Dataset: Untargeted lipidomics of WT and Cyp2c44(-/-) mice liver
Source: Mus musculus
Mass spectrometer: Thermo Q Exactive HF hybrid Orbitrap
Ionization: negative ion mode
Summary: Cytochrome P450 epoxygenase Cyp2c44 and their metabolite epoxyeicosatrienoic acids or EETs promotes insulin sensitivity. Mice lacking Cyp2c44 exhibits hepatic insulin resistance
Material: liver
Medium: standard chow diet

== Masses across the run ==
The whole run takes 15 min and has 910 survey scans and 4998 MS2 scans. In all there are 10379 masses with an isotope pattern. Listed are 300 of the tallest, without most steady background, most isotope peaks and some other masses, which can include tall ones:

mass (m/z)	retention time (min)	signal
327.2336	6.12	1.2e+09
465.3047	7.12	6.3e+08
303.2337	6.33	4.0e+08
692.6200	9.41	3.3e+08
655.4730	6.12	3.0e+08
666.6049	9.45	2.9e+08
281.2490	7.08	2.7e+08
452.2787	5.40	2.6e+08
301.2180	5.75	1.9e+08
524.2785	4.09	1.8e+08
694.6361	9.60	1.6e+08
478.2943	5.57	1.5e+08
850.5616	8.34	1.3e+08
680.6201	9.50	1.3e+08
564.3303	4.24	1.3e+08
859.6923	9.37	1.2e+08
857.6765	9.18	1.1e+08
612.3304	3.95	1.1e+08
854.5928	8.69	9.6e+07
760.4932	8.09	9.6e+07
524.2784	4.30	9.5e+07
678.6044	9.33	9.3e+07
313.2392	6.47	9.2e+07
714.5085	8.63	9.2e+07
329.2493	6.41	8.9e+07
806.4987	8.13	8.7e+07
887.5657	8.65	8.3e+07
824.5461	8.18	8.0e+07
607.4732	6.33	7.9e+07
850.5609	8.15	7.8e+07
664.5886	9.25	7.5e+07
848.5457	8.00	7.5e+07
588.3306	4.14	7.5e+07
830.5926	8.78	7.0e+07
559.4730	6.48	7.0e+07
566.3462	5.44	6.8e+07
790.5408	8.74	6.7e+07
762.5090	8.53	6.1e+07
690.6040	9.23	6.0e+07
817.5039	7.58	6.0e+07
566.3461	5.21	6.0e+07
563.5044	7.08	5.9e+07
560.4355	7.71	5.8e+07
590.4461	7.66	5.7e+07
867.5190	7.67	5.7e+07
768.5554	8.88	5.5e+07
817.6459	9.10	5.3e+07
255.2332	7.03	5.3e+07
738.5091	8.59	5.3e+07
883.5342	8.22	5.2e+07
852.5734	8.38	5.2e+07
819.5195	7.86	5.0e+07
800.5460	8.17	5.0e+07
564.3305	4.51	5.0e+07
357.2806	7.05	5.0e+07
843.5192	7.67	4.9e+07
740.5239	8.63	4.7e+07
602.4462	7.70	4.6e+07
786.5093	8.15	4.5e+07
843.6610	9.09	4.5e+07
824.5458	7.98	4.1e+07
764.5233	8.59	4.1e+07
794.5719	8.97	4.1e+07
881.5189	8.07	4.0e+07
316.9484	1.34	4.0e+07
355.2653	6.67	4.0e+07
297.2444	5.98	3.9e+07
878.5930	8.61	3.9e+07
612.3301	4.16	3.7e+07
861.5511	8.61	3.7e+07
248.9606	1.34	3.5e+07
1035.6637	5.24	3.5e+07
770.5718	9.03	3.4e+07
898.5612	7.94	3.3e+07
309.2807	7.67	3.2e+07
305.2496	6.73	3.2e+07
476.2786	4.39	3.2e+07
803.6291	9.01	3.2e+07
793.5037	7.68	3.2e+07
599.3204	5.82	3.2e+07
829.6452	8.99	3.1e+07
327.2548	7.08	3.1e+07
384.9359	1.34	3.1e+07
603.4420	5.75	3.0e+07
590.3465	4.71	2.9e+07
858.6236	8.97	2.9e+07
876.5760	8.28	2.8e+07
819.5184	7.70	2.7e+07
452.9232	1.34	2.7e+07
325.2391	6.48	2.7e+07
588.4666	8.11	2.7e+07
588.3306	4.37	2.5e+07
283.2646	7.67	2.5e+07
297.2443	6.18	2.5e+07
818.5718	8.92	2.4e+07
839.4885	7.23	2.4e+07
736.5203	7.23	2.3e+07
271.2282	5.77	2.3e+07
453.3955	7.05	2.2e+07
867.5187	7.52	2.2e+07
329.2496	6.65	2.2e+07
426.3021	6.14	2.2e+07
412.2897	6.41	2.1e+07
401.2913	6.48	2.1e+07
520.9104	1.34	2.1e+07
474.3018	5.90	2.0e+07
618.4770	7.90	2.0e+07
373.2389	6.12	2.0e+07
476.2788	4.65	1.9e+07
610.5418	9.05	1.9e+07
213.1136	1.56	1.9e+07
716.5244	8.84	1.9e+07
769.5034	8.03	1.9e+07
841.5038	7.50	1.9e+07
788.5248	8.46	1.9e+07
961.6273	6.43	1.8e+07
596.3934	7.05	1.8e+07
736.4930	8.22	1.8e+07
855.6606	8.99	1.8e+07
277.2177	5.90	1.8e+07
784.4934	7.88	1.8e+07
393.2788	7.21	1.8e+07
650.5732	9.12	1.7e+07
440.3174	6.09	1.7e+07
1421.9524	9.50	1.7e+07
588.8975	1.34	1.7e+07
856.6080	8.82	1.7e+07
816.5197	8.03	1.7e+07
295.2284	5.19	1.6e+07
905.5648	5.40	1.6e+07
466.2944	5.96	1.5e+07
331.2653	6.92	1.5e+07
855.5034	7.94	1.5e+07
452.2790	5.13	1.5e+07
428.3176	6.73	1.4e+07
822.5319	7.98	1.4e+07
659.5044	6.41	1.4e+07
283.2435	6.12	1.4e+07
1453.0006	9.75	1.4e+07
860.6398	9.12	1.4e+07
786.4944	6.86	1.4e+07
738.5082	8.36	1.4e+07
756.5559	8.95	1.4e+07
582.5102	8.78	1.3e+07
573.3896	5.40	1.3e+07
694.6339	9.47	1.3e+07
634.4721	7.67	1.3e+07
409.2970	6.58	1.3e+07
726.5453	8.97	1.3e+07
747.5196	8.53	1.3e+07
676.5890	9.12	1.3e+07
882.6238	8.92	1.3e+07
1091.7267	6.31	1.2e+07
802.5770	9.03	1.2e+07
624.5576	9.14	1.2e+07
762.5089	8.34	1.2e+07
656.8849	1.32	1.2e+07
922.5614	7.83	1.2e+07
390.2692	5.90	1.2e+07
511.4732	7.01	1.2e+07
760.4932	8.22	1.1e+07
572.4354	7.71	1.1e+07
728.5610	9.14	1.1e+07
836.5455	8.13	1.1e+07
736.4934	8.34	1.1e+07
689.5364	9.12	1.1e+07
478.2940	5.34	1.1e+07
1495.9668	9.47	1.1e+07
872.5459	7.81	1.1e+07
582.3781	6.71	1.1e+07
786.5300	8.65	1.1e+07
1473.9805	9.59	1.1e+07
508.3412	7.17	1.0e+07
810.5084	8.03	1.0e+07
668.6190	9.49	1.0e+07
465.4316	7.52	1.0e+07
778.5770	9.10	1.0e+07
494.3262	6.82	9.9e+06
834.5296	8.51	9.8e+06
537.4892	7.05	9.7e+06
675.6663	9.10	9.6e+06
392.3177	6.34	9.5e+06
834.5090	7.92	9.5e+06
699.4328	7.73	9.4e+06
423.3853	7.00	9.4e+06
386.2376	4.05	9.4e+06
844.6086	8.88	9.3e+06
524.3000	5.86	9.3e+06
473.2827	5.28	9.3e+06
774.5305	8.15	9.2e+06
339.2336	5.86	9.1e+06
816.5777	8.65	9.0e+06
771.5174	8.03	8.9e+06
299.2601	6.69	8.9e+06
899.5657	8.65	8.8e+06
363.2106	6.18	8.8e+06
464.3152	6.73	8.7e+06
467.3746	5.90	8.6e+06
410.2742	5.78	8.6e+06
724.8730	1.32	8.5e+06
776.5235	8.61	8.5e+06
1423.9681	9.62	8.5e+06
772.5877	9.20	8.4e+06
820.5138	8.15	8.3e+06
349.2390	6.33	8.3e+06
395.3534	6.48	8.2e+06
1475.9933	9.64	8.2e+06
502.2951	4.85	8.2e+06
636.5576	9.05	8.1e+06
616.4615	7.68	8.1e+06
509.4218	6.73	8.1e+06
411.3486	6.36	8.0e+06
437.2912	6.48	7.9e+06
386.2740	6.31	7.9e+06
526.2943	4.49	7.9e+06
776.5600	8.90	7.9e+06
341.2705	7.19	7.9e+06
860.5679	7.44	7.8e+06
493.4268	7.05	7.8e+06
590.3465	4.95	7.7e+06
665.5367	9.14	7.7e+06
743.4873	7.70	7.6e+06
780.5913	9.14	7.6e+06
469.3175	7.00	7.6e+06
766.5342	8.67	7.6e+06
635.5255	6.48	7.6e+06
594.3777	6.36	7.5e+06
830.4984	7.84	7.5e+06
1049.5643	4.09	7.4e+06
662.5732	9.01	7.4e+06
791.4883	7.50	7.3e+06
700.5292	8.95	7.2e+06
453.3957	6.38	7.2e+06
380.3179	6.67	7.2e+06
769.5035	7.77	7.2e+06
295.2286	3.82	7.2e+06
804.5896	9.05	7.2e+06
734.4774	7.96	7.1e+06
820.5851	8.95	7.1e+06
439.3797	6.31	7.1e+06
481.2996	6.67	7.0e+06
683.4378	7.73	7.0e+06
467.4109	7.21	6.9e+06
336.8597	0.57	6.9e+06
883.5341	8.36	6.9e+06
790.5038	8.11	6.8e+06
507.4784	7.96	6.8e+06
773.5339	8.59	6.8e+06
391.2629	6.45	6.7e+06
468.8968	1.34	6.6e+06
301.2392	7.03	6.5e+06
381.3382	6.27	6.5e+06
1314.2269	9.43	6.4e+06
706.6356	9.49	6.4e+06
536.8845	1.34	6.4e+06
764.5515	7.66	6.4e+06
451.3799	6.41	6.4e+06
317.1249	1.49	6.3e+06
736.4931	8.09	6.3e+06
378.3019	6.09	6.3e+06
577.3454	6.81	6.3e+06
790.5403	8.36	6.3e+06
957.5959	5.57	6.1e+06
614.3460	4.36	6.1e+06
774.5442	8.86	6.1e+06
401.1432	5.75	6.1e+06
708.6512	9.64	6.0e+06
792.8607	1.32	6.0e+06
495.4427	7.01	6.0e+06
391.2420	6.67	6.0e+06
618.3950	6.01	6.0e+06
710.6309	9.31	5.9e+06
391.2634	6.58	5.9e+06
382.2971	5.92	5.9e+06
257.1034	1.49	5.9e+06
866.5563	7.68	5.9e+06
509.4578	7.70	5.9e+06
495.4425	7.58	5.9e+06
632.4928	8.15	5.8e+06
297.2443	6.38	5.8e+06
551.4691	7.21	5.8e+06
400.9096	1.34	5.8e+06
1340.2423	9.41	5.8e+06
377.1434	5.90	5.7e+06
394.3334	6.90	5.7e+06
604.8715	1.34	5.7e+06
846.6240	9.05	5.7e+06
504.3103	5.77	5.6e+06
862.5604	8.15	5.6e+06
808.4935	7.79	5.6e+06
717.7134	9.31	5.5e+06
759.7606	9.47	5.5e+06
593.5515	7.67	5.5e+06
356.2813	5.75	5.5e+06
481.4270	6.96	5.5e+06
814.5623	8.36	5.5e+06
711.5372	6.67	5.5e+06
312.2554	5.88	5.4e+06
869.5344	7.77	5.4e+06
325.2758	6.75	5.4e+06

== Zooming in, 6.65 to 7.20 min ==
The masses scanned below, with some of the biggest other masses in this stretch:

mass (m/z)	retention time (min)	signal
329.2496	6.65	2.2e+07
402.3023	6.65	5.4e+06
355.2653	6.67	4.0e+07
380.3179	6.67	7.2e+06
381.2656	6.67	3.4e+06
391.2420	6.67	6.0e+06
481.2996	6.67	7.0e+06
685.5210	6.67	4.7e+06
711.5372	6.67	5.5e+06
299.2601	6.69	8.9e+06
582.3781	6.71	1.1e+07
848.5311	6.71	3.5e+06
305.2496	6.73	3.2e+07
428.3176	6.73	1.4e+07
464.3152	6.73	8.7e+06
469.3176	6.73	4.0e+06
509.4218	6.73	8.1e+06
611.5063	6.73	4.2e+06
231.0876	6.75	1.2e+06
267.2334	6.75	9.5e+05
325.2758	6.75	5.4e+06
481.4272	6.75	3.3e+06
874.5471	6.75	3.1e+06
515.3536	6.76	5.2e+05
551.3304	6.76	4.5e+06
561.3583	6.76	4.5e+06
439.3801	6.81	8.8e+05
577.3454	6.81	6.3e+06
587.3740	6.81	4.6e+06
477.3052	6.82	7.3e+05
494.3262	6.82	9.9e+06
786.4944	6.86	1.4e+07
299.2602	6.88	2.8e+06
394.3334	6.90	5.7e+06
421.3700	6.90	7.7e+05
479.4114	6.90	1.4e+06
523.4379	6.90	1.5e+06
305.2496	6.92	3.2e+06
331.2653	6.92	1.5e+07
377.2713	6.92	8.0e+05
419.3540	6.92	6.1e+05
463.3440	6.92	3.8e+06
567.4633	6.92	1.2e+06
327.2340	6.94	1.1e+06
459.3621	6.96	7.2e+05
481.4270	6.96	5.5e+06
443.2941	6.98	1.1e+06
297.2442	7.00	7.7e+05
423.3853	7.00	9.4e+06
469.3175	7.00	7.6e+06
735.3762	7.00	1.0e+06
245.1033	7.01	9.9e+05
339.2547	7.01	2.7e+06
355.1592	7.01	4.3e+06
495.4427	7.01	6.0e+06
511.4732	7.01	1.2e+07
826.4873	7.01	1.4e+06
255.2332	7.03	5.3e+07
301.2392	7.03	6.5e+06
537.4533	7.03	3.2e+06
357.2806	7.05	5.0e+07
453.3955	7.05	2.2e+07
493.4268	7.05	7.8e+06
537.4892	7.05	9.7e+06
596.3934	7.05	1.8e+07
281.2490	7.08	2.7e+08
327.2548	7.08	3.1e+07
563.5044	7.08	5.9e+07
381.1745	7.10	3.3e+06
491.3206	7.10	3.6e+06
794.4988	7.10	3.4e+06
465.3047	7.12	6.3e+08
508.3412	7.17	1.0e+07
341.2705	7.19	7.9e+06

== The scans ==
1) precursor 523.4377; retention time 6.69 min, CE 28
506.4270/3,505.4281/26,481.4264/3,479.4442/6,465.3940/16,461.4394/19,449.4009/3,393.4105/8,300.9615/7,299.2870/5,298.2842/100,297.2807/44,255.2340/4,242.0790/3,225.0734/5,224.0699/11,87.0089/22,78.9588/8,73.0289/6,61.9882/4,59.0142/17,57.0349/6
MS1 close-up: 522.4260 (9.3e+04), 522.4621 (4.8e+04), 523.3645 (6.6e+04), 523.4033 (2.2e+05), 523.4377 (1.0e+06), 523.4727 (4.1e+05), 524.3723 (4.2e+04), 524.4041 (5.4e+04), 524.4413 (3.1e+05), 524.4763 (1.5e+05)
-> Ion formula probably C32H59O5-.

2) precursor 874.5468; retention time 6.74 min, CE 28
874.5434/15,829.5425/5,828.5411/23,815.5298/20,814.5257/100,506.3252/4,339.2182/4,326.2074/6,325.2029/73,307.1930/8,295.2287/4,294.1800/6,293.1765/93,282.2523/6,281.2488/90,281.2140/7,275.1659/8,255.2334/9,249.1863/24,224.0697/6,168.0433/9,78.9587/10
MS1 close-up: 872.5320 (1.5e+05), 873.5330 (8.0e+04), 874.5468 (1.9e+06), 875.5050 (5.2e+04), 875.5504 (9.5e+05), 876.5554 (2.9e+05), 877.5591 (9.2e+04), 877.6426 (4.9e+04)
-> Ion formula probably C45H81NO13P-.
Peak formulas, by exact mass:
- m/z 874.5434 precursor
- m/z 828.5411 C44H79NO11P- (loss of CH2O2)
- m/z 814.5257 C43H77NO11P- (loss of C2H4O2)
- m/z 506.3252 C25H49NO7P-
- m/z 325.2029 C18H29O5-
- m/z 307.1930 C18H27O4-
- m/z 293.1765 C17H25O4-
- m/z 281.2488 C18H33O2-
- m/z 275.1659 C17H23O3-
- m/z 255.2334 C16H31O2-
- m/z 249.1863 C16H25O2-
- m/z 224.0697 C7H15NO5P-
- m/z 168.0433 C4H11NO4P-
- m/z 78.9587 O3P-

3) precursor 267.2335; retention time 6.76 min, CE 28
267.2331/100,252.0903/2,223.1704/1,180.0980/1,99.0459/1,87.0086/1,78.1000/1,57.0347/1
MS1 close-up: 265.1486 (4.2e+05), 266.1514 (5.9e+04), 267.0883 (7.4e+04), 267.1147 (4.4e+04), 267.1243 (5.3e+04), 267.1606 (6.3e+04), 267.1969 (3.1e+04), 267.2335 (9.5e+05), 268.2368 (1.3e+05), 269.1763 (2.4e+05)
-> Ion formula probably C17H31O2-. Possibly formed in the source.

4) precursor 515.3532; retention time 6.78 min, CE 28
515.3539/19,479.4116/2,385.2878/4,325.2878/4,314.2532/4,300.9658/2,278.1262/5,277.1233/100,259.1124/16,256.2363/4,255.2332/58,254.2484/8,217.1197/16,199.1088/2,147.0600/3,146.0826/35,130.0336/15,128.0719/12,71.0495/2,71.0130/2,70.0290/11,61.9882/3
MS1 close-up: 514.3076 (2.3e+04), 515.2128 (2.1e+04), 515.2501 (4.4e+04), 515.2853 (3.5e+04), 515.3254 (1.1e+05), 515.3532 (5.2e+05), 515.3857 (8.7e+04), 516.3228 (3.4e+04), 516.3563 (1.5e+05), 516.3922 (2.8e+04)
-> C27H51N2O5S-; most likely C27H52N2O5S as [M-H]-. No structure assigned.
Possible structures for C27H52N2O5S [M-H]- (probability):
- CCCCCCCCCCCCCCCC(=O)SCCNC(=O)CCNC(=O)C(O)C(C)(C)CO (in silico) (0.15)
- CCCCCCCCCCCCCCCC(=O)OC(C(=O)NCCC(=O)NCCS)C(C)(C)CO (in silico) (0.06)
- something else (0.79)
Peak formulas, by exact mass:
- m/z 515.3539 precursor
- m/z 325.2878 C19H37N2O2- (loss of C8H14O3S)
- m/z 255.2332 C16H31O2-
- m/z 254.2484 C16H32NO-
- m/z 217.1197 C9H17N2O4-
- m/z 146.0826 C6H12NO3-
- m/z 130.0336 C5H8NOS-
- m/z 128.0719 C6H10NO2-
- m/z 70.0290 C3H4NO-

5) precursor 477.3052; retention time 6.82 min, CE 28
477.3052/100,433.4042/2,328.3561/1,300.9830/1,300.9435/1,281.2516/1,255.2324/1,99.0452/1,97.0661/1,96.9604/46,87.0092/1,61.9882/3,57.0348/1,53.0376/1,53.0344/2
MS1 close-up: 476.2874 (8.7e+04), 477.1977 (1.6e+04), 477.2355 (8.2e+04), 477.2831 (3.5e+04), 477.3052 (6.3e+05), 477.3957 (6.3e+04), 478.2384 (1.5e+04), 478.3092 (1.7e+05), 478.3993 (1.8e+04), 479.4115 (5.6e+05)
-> Ion formula probably C28H45O4S-.
Possible structures for C28H46O4S [M-H]- (probability):
- 24-methylene-cholesterol sulfate, C=C(CCC(C)C1CCC2C3CC=C4CC(OS(=O)(=O)O)CCC4(C)C3CCC12C)C(C)C (0.28)
- C=CC(C)CCCC(C)C1CCC2C3CC=C4CC(OS(=O)(=O)O)CCC4(C)C3CCC12C (0.06)
- something else (0.66)
Peak formulas, by exact mass:
- m/z 477.3052 precursor
- m/z 96.9604 HO4S-

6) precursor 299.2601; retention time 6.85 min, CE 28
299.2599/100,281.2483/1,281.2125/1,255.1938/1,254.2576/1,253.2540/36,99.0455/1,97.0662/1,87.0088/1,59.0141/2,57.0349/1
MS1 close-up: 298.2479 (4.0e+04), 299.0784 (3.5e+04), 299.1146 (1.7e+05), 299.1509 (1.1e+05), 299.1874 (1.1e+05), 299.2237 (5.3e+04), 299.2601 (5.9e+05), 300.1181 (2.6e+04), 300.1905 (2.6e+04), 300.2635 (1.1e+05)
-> The ion is C18H35O3-.
Peak formulas, by exact mass:
- m/z 299.2599 precursor
- m/z 253.2540 C17H33O- (loss of CH2O2)
- m/z 59.0141 C2H3O2-

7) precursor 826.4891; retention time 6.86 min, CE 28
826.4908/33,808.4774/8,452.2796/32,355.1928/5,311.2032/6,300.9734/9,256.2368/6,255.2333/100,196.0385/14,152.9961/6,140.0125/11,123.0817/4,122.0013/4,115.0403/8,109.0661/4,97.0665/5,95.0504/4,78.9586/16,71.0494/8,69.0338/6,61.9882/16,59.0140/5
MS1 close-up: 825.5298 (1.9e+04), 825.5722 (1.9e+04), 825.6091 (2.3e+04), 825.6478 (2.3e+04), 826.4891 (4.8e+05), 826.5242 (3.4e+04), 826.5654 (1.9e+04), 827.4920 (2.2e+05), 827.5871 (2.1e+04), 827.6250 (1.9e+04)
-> [M-H]- of C43H74NO12P. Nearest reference: PE 38:6;O4; the fit is partial.
Peak formulas, by exact mass:
- m/z 826.4908 precursor
- m/z 808.4774 C43H71NO11P- (loss of H2O)
- m/z 311.2032 C21H27O2-
- m/z 255.2333 C16H31O2-
- m/z 196.0385 C5H11NO5P-
- m/z 140.0125 C2H7NO4P-

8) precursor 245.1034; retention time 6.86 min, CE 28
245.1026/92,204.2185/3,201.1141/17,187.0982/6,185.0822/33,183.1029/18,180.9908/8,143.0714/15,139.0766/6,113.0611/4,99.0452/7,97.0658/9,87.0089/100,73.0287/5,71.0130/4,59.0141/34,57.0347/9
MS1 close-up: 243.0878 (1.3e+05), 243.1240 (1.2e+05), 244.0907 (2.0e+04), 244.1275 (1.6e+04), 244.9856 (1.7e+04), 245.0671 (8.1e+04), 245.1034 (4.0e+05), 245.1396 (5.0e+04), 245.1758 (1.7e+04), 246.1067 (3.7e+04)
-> The ion is C11H17O6-.
Peak formulas, by exact mass:
- m/z 245.1026 precursor
- m/z 201.1141 C10H17O4- (loss of CO2)
- m/z 187.0982 C9H15O4- (loss of C2H2O2)
- m/z 185.0822 C9H13O4- (loss of C2H4O2)
- m/z 183.1029 C10H15O3- (loss of CH2O3)
- m/z 143.0714 C7H11O3- (loss of C4H6O3)
- m/z 139.0766 C8H11O2- (loss of C3H6O4)
- m/z 113.0611 C6H9O2- (loss of C5H8O4)
- m/z 99.0452 C5H7O2- (loss of C6H10O4)
- m/z 97.0658 C6H9O- (loss of C5H8O5)
- m/z 87.0089 C3H3O3- (loss of C8H14O3)
- m/z 73.0287 C3H5O2- (loss of C8H12O4)
- m/z 59.0141 C2H3O2- (loss of C9H14O4)
- m/z 57.0347 C3H5O- (loss of C8H12O5)

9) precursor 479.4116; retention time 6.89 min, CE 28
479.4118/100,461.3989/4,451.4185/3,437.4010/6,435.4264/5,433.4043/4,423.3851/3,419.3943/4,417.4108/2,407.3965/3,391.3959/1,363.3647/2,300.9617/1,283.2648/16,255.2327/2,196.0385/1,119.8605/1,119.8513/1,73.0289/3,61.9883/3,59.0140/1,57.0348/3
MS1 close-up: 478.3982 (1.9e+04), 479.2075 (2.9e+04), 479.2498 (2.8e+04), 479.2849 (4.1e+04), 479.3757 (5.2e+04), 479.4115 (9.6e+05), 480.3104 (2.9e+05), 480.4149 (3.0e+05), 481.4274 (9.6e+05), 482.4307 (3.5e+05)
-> The ion is C30H55O4-.
Peak formulas, by exact mass:
- m/z 479.4118 precursor
- m/z 461.3989 C30H53O3- (loss of H2O)
- m/z 437.4010 C28H53O3- (loss of C2H2O)
- m/z 433.4043 C29H53O2- (loss of CH2O2)
- m/z 423.3851 C27H51O3- (loss of C3H4O)
- m/z 417.4108 C29H53O- (loss of CH2O3)
- m/z 391.3959 C27H51O- (loss of C3H4O3)
- m/z 363.3647 C25H47O- (loss of C5H8O3)
- m/z 283.2648 C18H35O2- (loss of C12H20O2)
- m/z 255.2327 C16H31O2-
- m/z 73.0289 C3H5O2-
- m/z 59.0140 C2H3O2-
- m/z 57.0348 C3H5O-

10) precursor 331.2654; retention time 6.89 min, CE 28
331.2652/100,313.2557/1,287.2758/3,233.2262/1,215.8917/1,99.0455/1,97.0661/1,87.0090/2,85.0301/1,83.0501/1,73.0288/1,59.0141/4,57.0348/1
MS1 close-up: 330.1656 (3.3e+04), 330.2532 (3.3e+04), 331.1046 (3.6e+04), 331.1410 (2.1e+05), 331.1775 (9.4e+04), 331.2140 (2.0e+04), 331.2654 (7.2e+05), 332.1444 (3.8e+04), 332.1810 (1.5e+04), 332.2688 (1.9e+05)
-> The ion is C22H35O2-.
Peak formulas, by exact mass:
- m/z 331.2652 precursor
- m/z 287.2758 C21H35- (loss of CO2)
- m/z 99.0455 C5H7O2-
- m/z 97.0661 C6H9O-
- m/z 85.0301 C4H5O2-
- m/z 83.0501 C5H7O-
- m/z 73.0288 C3H5O2-
- m/z 59.0141 C2H3O2-
- m/z 57.0348 C3H5O-

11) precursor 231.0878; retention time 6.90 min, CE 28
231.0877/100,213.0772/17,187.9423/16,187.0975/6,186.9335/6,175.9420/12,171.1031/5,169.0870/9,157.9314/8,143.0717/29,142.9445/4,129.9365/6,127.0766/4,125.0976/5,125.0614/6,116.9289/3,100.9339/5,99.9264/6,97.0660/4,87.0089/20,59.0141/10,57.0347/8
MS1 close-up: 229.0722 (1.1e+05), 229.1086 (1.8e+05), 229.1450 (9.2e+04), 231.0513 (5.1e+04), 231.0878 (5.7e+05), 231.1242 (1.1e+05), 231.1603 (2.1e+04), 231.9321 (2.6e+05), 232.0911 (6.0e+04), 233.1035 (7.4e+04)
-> The ion is C10H15O6-.
Peak formulas, by exact mass:
- m/z 231.0877 precursor
- m/z 213.0772 C10H13O5- (loss of H2O)
- m/z 187.0975 C9H15O4- (loss of CO2)
- m/z 169.0870 C9H13O3- (loss of CH2O3)
- m/z 143.0717 C7H11O3- (loss of C3H4O3)
- m/z 127.0766 C7H11O2- (loss of C3H4O4)
- m/z 125.0976 C8H13O- (loss of C2H2O5)
- m/z 125.0614 C7H9O2- (loss of C3H6O4)
- m/z 97.0660 C6H9O- (loss of C4H6O5)
- m/z 87.0089 C3H3O3- (loss of C7H12O3)
- m/z 59.0141 C2H3O2- (loss of C8H12O4)
- m/z 57.0347 C3H5O- (loss of C7H10O5)

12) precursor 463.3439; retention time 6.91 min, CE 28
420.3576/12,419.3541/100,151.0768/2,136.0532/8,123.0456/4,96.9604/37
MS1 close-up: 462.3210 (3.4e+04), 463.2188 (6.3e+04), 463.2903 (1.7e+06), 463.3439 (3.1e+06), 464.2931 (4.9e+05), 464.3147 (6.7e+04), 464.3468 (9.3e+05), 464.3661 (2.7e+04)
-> C28H47O5-; most likely C28H48O5 as [M-H]-. No structure assigned.
Peak formulas, by exact mass:
- m/z 419.3541 C27H47O3- (loss of CO2)
- m/z 123.0456 C7H7O2-

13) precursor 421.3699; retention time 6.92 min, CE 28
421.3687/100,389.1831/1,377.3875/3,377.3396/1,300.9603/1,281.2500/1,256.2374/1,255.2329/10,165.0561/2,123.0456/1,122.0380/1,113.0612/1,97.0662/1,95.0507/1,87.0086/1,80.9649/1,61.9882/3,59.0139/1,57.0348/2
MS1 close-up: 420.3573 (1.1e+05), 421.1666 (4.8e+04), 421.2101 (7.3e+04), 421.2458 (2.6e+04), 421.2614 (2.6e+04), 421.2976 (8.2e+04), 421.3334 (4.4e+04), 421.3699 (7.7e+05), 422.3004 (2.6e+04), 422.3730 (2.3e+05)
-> Ion formula probably C27H49O3-.
Peak formulas, by exact mass:
- m/z 421.3687 precursor
- m/z 281.2500 C18H33O2- (loss of C9H16O)
- m/z 255.2329 C16H31O2- (loss of C11H18O)
- m/z 123.0456 C7H7O2-
- m/z 113.0612 C6H9O2-
- m/z 97.0662 C6H9O-
- m/z 95.0507 C6H7O-
- m/z 87.0086 C3H3O3-
- m/z 59.0139 C2H3O2-
- m/z 57.0348 C3H5O-

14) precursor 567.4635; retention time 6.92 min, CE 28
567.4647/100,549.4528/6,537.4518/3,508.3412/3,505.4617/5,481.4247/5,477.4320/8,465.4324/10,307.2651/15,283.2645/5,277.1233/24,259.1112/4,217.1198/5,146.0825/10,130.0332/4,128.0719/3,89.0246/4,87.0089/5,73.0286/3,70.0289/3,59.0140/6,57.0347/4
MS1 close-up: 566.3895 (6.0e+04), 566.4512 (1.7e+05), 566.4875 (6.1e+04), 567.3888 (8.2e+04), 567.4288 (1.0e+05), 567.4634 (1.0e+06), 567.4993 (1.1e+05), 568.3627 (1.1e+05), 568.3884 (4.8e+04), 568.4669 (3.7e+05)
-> Ion formula probably C34H63O6-. This scan alone may not settle the call.
Peak formulas, by exact mass:
- m/z 567.4647 precursor
- m/z 549.4528 C34H61O5- (loss of H2O)
- m/z 537.4518 C33H61O5- (loss of CH2O)
- m/z 505.4617 C33H61O3- (loss of CH2O3)
- m/z 477.4320 C31H57O3- (loss of C3H6O3)
- m/z 465.4324 C30H57O3- (loss of C4H6O3)
- m/z 307.2651 C20H35O2-
- m/z 283.2645 C18H35O2-
- m/z 89.0246 C3H5O3-
- m/z 87.0089 C3H3O3-
- m/z 59.0140 C2H3O2-
- m/z 57.0347 C3H5O-

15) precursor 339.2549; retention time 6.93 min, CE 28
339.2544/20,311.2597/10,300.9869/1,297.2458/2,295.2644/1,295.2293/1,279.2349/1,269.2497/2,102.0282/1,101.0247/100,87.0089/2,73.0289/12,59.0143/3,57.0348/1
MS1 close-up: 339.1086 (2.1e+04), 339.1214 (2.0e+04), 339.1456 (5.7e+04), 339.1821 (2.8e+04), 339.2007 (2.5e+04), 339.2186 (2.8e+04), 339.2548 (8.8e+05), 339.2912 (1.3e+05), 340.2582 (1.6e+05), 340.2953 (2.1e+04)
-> C20H35O4-; most likely C20H36O4 as [M-H]-. No structure assigned.
Peak formulas, by exact mass:
- m/z 339.2544 precursor
- m/z 311.2597 C19H35O3- (loss of CO)
- m/z 101.0247 C4H5O3-
- m/z 73.0289 C3H5O2-

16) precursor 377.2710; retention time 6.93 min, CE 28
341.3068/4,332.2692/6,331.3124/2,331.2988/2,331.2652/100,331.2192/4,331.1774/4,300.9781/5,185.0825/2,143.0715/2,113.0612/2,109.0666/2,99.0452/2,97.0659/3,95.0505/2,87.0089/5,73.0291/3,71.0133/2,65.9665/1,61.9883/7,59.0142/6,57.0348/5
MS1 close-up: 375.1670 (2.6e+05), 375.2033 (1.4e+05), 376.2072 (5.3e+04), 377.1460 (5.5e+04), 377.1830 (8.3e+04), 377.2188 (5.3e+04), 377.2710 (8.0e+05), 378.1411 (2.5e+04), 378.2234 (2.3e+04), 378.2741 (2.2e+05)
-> Ion formula probably C23H37O4-.
Peak formulas, by exact mass:
- m/z 331.2652 C22H35O2- (loss of CH2O2)
- m/z 87.0089 C3H3O3-
- m/z 59.0142 C2H3O2-
- m/z 57.0348 C3H5O-

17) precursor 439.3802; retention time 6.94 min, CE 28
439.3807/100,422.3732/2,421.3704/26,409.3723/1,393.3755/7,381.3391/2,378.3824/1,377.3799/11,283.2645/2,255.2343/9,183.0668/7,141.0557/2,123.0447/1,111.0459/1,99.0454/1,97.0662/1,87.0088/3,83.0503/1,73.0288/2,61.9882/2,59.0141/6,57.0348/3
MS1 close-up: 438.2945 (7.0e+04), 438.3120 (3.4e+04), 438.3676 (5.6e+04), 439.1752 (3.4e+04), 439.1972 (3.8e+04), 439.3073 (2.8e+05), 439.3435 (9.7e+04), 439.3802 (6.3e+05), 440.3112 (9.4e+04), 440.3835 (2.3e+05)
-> The ion is C27H51O4-.
Peak formulas, by exact mass:
- m/z 439.3807 precursor
- m/z 421.3704 C27H49O3- (loss of H2O)
- m/z 393.3755 C26H49O2- (loss of CH2O2)
- m/z 381.3391 C24H45O3- (loss of C3H6O)
- m/z 377.3799 C26H49O- (loss of CH2O3)
- m/z 283.2645 C18H35O2- (loss of C9H16O2)
- m/z 255.2343 C16H31O2- (loss of C11H20O2)
- m/z 141.0557 C7H9O3-
- m/z 123.0447 C7H7O2-
- m/z 99.0454 C5H7O2-
- m/z 97.0662 C6H9O-
- m/z 87.0088 C3H3O3-
- m/z 83.0503 C5H7O-
- m/z 73.0288 C3H5O2-
- m/z 59.0141 C2H3O2-
- m/z 57.0348 C3H5O-

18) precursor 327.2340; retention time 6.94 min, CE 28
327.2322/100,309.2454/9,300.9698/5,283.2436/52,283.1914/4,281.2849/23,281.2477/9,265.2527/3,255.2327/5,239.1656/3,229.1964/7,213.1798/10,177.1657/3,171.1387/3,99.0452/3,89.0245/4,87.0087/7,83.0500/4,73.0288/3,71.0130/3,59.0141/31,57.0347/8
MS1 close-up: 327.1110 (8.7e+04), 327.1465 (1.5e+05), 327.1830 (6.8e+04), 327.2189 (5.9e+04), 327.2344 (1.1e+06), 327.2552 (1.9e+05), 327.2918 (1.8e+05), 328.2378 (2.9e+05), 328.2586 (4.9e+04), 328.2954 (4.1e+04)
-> The ion is C22H31O2-. Class: Fatty Acyls. Possibly formed in the source.
Peak formulas, by exact mass:
- m/z 327.2322 precursor
- m/z 283.2436 C21H31- (loss of CO2)
- m/z 229.1964 C17H25- (loss of C5H6O2)
- m/z 177.1657 C13H21- (loss of C9H10O2)
- m/z 171.1387 C10H19O2- (loss of C12H12)
- m/z 99.0452 C5H7O2-
- m/z 83.0500 C5H7O-
- m/z 73.0288 C3H5O2-
- m/z 71.0130 C3H3O2-
- m/z 59.0141 C2H3O2-
- m/z 57.0347 C3H5O-

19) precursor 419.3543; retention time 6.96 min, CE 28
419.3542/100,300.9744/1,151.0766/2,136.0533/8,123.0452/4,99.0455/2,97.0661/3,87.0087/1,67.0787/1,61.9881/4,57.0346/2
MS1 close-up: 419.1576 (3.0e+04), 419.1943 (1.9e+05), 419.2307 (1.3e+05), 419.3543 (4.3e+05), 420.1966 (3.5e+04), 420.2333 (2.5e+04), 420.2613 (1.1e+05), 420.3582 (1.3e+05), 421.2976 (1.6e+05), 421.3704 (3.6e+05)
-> Low-mass fragments fit 123.0452 C7H7O2-, 99.0455 C5H7O2-, 97.0661 C6H9O-, 87.0087 C3H3O3-, 57.0346 C3H5O-.

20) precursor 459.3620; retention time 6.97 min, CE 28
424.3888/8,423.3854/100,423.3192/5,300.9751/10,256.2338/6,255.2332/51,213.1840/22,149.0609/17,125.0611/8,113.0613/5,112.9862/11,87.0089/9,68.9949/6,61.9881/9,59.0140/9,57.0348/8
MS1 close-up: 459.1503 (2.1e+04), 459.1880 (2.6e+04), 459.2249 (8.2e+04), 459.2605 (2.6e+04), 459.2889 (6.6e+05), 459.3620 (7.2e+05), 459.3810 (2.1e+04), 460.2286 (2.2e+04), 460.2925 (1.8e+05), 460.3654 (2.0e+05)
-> C27H52ClO3-; most likely C27H52O3 as [M+Cl]-. No structure assigned. The spectrum may be mixed.
Possible structures for C27H52O3 [M+Cl]- (probability):
- CCCCCCCCCCCCCCCCCCCCCCC1C(=O)OC(C)C1O (in silico) (0.09)
- 6-oxoheptacosanoic acid, CCCCCCCCCCCCCCCCCCCCCC(=O)CCCCC(=O)O (0.03)
- something else (0.88)
Peak formulas, by exact mass:
- m/z 423.3854 C27H51O3- (loss of HCl)
- m/z 255.2332 C16H31O2-
- m/z 125.0611 C7H9O2-
- m/z 113.0613 C6H9O2-
- m/z 87.0089 C3H3O3-
- m/z 59.0140 C2H3O2-
- m/z 57.0348 C3H5O-

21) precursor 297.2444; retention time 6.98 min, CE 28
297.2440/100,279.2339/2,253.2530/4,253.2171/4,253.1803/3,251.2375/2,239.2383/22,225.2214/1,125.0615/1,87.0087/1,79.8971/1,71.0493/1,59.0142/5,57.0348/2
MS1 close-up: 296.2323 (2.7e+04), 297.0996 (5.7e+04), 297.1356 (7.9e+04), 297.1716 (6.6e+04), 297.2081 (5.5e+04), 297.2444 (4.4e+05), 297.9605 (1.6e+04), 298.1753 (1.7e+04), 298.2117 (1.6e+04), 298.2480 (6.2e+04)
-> The ion is C18H33O3-.
Peak formulas, by exact mass:
- m/z 297.2440 precursor
- m/z 279.2339 C18H31O2- (loss of H2O)
- m/z 253.2171 C16H29O2- (loss of C2H4O)
- m/z 251.2375 C17H31O- (loss of CH2O2)
- m/z 239.2383 C16H31O- (loss of C2H2O2)
- m/z 125.0615 C7H9O2- (loss of C11H24O)
- m/z 87.0087 C3H3O3-
- m/z 59.0142 C2H3O2-
- m/z 57.0348 C3H5O-

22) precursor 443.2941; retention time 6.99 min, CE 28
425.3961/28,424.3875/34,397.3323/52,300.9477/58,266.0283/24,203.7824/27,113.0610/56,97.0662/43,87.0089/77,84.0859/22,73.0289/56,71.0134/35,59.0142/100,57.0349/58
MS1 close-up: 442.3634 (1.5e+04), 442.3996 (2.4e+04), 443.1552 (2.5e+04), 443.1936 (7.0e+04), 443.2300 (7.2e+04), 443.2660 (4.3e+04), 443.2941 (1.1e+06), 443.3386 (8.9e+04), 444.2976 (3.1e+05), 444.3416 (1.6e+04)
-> Low-mass fragments fit 113.0610 C6H9O2-, 97.0662 C6H9O-, 87.0089 C3H3O3-, 71.0134 C3H3O2-, 59.0142 C2H3O2-, 57.0349 C3H5O-. Formula candidates: C25H44ClO4-, score 0.15.

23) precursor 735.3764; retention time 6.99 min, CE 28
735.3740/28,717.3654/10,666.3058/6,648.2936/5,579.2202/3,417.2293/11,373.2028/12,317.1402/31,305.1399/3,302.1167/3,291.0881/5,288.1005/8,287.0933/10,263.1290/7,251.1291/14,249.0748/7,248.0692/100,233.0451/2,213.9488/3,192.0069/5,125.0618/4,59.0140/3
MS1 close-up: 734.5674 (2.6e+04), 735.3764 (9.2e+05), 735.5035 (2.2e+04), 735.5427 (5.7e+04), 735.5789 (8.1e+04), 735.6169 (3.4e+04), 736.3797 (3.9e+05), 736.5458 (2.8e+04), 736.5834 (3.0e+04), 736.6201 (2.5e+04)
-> Formula candidates: C34H59N2O13S-, score 0.15.

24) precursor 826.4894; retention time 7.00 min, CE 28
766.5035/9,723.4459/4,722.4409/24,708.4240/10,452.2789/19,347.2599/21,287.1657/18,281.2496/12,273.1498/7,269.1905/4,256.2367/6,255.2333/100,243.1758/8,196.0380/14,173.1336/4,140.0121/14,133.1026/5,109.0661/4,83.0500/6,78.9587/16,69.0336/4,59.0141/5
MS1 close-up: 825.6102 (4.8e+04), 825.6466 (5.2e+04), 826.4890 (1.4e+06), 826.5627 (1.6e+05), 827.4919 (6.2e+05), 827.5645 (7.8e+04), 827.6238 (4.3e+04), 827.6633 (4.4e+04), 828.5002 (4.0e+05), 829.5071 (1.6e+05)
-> Tentatively the lipid PE 38:6;O4 (C43H74NO12P, [M-H]-).
Peak formulas, by exact mass:
- m/z 722.4409 C39H65NO9P- (loss of C4H8O3)
- m/z 708.4240 C38H63NO9P- (loss of C5H10O3)
- m/z 452.2789 C21H43NO7P-
- m/z 347.2599 C22H35O3-
- m/z 287.1657 C18H23O3-
- m/z 281.2496 C18H33O2-
- m/z 273.1498 C17H21O3-
- m/z 269.1905 C19H25O-
- m/z 255.2333 C16H31O2-
- m/z 243.1758 C17H23O-
- m/z 196.0380 C5H11NO5P-
- m/z 140.0121 C2H7NO4P-
- m/z 133.1026 C10H13-
- m/z 109.0661 C7H9O-
- m/z 83.0500 C5H7O-
- m/z 78.9587 O3P-
- m/z 59.0141 C2H3O2-

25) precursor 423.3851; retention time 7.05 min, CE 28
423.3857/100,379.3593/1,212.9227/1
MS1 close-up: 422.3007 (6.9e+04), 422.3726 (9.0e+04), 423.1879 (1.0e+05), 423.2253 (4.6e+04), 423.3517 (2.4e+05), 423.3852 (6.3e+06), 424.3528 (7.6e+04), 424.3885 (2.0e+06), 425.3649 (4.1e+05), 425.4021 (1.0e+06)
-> The ion is C27H51O3-. This scan alone may not settle the call.

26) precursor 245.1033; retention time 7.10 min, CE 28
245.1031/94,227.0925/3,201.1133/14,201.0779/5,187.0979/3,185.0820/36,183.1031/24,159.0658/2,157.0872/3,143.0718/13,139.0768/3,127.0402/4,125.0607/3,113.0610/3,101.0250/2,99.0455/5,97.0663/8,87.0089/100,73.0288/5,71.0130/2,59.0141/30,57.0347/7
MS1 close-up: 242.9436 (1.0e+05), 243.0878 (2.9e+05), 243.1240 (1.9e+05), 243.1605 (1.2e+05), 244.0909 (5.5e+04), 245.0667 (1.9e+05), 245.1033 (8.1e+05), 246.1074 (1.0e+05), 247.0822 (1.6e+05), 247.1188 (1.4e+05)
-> The ion is C11H17O6-.
Peak formulas, by exact mass:
- m/z 245.1031 precursor
- m/z 201.1133 C10H17O4- (loss of CO2)
- m/z 201.0779 C9H13O5- (loss of C2H4O)
- m/z 185.0820 C9H13O4- (loss of C2H4O2)
- m/z 183.1031 C10H15O3- (loss of CH2O3)
- m/z 143.0718 C7H11O3- (loss of C4H6O3)
- m/z 99.0455 C5H7O2- (loss of C6H10O4)
- m/z 97.0663 C6H9O- (loss of C5H8O5)
- m/z 87.0089 C3H3O3- (loss of C8H14O3)
- m/z 73.0288 C3H5O2- (loss of C8H12O4)
- m/z 59.0141 C2H3O2- (loss of C9H14O4)
- m/z 57.0347 C3H5O- (loss of C8H12O5)

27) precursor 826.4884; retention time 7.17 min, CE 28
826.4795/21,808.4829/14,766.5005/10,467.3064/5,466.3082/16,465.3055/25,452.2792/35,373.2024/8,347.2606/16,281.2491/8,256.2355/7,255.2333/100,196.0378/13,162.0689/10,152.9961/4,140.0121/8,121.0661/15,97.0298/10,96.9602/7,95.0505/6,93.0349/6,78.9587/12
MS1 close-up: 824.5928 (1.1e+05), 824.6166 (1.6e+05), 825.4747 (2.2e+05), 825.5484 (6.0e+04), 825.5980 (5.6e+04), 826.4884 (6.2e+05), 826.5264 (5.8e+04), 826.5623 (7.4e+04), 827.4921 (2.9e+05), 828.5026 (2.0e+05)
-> The ion is C43H73NO12P-.
Peak formulas, by exact mass:
- m/z 826.4795 precursor
- m/z 466.3082 C26H45NO4P-
- m/z 452.2792 C21H43NO7P-
- m/z 373.2024 C22H29O5-
- m/z 347.2606 C22H35O3-
- m/z 281.2491 C18H33O2-
- m/z 255.2333 C16H31O2-
- m/z 196.0378 C5H11NO5P-
- m/z 152.9961 C3H6O5P-
- m/z 140.0121 C2H7NO4P-
- m/z 121.0661 C8H9O-
- m/z 97.0298 C5H5O2-
- m/z 95.0505 C6H7O-
- m/z 93.0349 C6H5O-
- m/z 78.9587 O3P-

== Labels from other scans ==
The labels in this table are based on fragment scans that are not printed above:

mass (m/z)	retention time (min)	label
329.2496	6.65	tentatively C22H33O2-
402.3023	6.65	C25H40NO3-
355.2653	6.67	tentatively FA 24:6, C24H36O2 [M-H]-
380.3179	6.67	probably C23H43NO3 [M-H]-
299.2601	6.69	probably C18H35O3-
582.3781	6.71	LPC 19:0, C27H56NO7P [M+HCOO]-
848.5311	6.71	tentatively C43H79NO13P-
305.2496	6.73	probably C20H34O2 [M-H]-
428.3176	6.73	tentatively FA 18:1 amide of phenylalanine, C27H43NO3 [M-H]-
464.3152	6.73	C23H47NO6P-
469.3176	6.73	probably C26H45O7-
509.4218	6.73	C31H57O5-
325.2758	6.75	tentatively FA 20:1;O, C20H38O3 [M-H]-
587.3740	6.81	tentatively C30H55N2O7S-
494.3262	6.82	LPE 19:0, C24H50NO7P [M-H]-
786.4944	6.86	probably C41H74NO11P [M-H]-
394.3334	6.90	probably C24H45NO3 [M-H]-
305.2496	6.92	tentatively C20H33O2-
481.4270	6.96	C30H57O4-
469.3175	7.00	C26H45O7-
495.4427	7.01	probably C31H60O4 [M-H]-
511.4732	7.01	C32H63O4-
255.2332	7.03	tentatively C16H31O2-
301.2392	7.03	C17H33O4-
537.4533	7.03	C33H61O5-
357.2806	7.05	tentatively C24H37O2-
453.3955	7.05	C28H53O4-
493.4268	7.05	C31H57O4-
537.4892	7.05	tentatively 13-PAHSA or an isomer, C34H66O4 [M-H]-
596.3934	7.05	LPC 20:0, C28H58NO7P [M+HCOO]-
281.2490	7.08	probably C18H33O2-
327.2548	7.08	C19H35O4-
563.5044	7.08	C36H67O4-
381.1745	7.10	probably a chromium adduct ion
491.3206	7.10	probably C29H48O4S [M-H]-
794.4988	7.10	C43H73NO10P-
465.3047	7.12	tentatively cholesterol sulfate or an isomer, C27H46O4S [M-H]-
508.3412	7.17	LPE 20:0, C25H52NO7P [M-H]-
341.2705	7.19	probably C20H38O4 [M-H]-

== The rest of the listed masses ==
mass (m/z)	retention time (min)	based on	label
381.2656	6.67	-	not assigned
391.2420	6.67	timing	probably [M+Cl]- of the molecule that gives 355.2653 (tentatively FA 24:6)
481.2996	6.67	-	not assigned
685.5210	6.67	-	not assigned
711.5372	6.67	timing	probably [2M-H]- of the molecule that gives 355.2653 (tentatively FA 24:6)
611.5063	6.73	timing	probably [2M-H]- of the molecule that gives 305.2496 (C20H34O2)
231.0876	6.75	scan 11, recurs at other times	C10H15O6- (perhaps background, or a peak's tail)
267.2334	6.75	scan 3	tentatively C17H31O2-
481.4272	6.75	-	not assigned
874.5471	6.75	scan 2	tentatively C45H81NO13P-
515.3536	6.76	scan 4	probably C27H52N2O5S [M-H]-
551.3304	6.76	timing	probably [M+Cl]- of the molecule that gives 515.3536 (C27H52N2O5S)
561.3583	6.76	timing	probably [M+HCOO]- of the molecule that gives 515.3536 (C27H52N2O5S)
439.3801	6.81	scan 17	C27H51O4-
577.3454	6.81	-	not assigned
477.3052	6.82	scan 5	tentatively C28H45O4S-
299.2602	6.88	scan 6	C18H35O3-
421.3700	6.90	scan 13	tentatively C27H49O3-
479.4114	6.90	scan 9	C30H55O4-
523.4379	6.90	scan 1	tentatively C32H59O5-
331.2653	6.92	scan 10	C22H35O2-
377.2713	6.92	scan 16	tentatively C23H37O4-
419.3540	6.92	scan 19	not assigned
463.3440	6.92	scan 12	probably C28H48O5 [M-H]-
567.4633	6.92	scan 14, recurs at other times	tentatively C34H63O6- (perhaps background, or a peak's tail)
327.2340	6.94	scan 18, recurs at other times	C22H31O2- (perhaps background, or a peak's tail)
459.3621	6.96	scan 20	probably C27H52O3 [M+Cl]- (the spectrum may be mixed)
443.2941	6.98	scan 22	not assigned
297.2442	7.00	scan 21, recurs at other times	C18H33O3- (perhaps background, or a peak's tail)
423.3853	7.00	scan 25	probably C27H51O3-
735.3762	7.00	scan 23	not assigned
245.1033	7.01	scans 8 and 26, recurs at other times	C11H17O6- (perhaps background, or a peak's tail)
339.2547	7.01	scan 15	probably C20H36O4 [M-H]-
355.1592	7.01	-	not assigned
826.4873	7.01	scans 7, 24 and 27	tentatively PE 38:6;O4 or an isomer, C43H74NO12P [M-H]-

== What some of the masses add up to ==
- At 6.67 min, 3 masses probably come from one molecule, tentatively FA 24:6 (C24H36O2): 355.2653 [M-H]-, 391.2420 [M+Cl]- and 711.5372 [2M-H]-.
- At 6.73 min, 2 masses probably come from one molecule, C20H34O2: 305.2496 [M-H]- and 611.5063 [2M-H]-.
- At 6.76 min, 3 masses probably come from one molecule, C27H52N2O5S: 515.3536 [M-H]-, 561.3583 [M+HCOO]- and 551.3304 [M+Cl]-.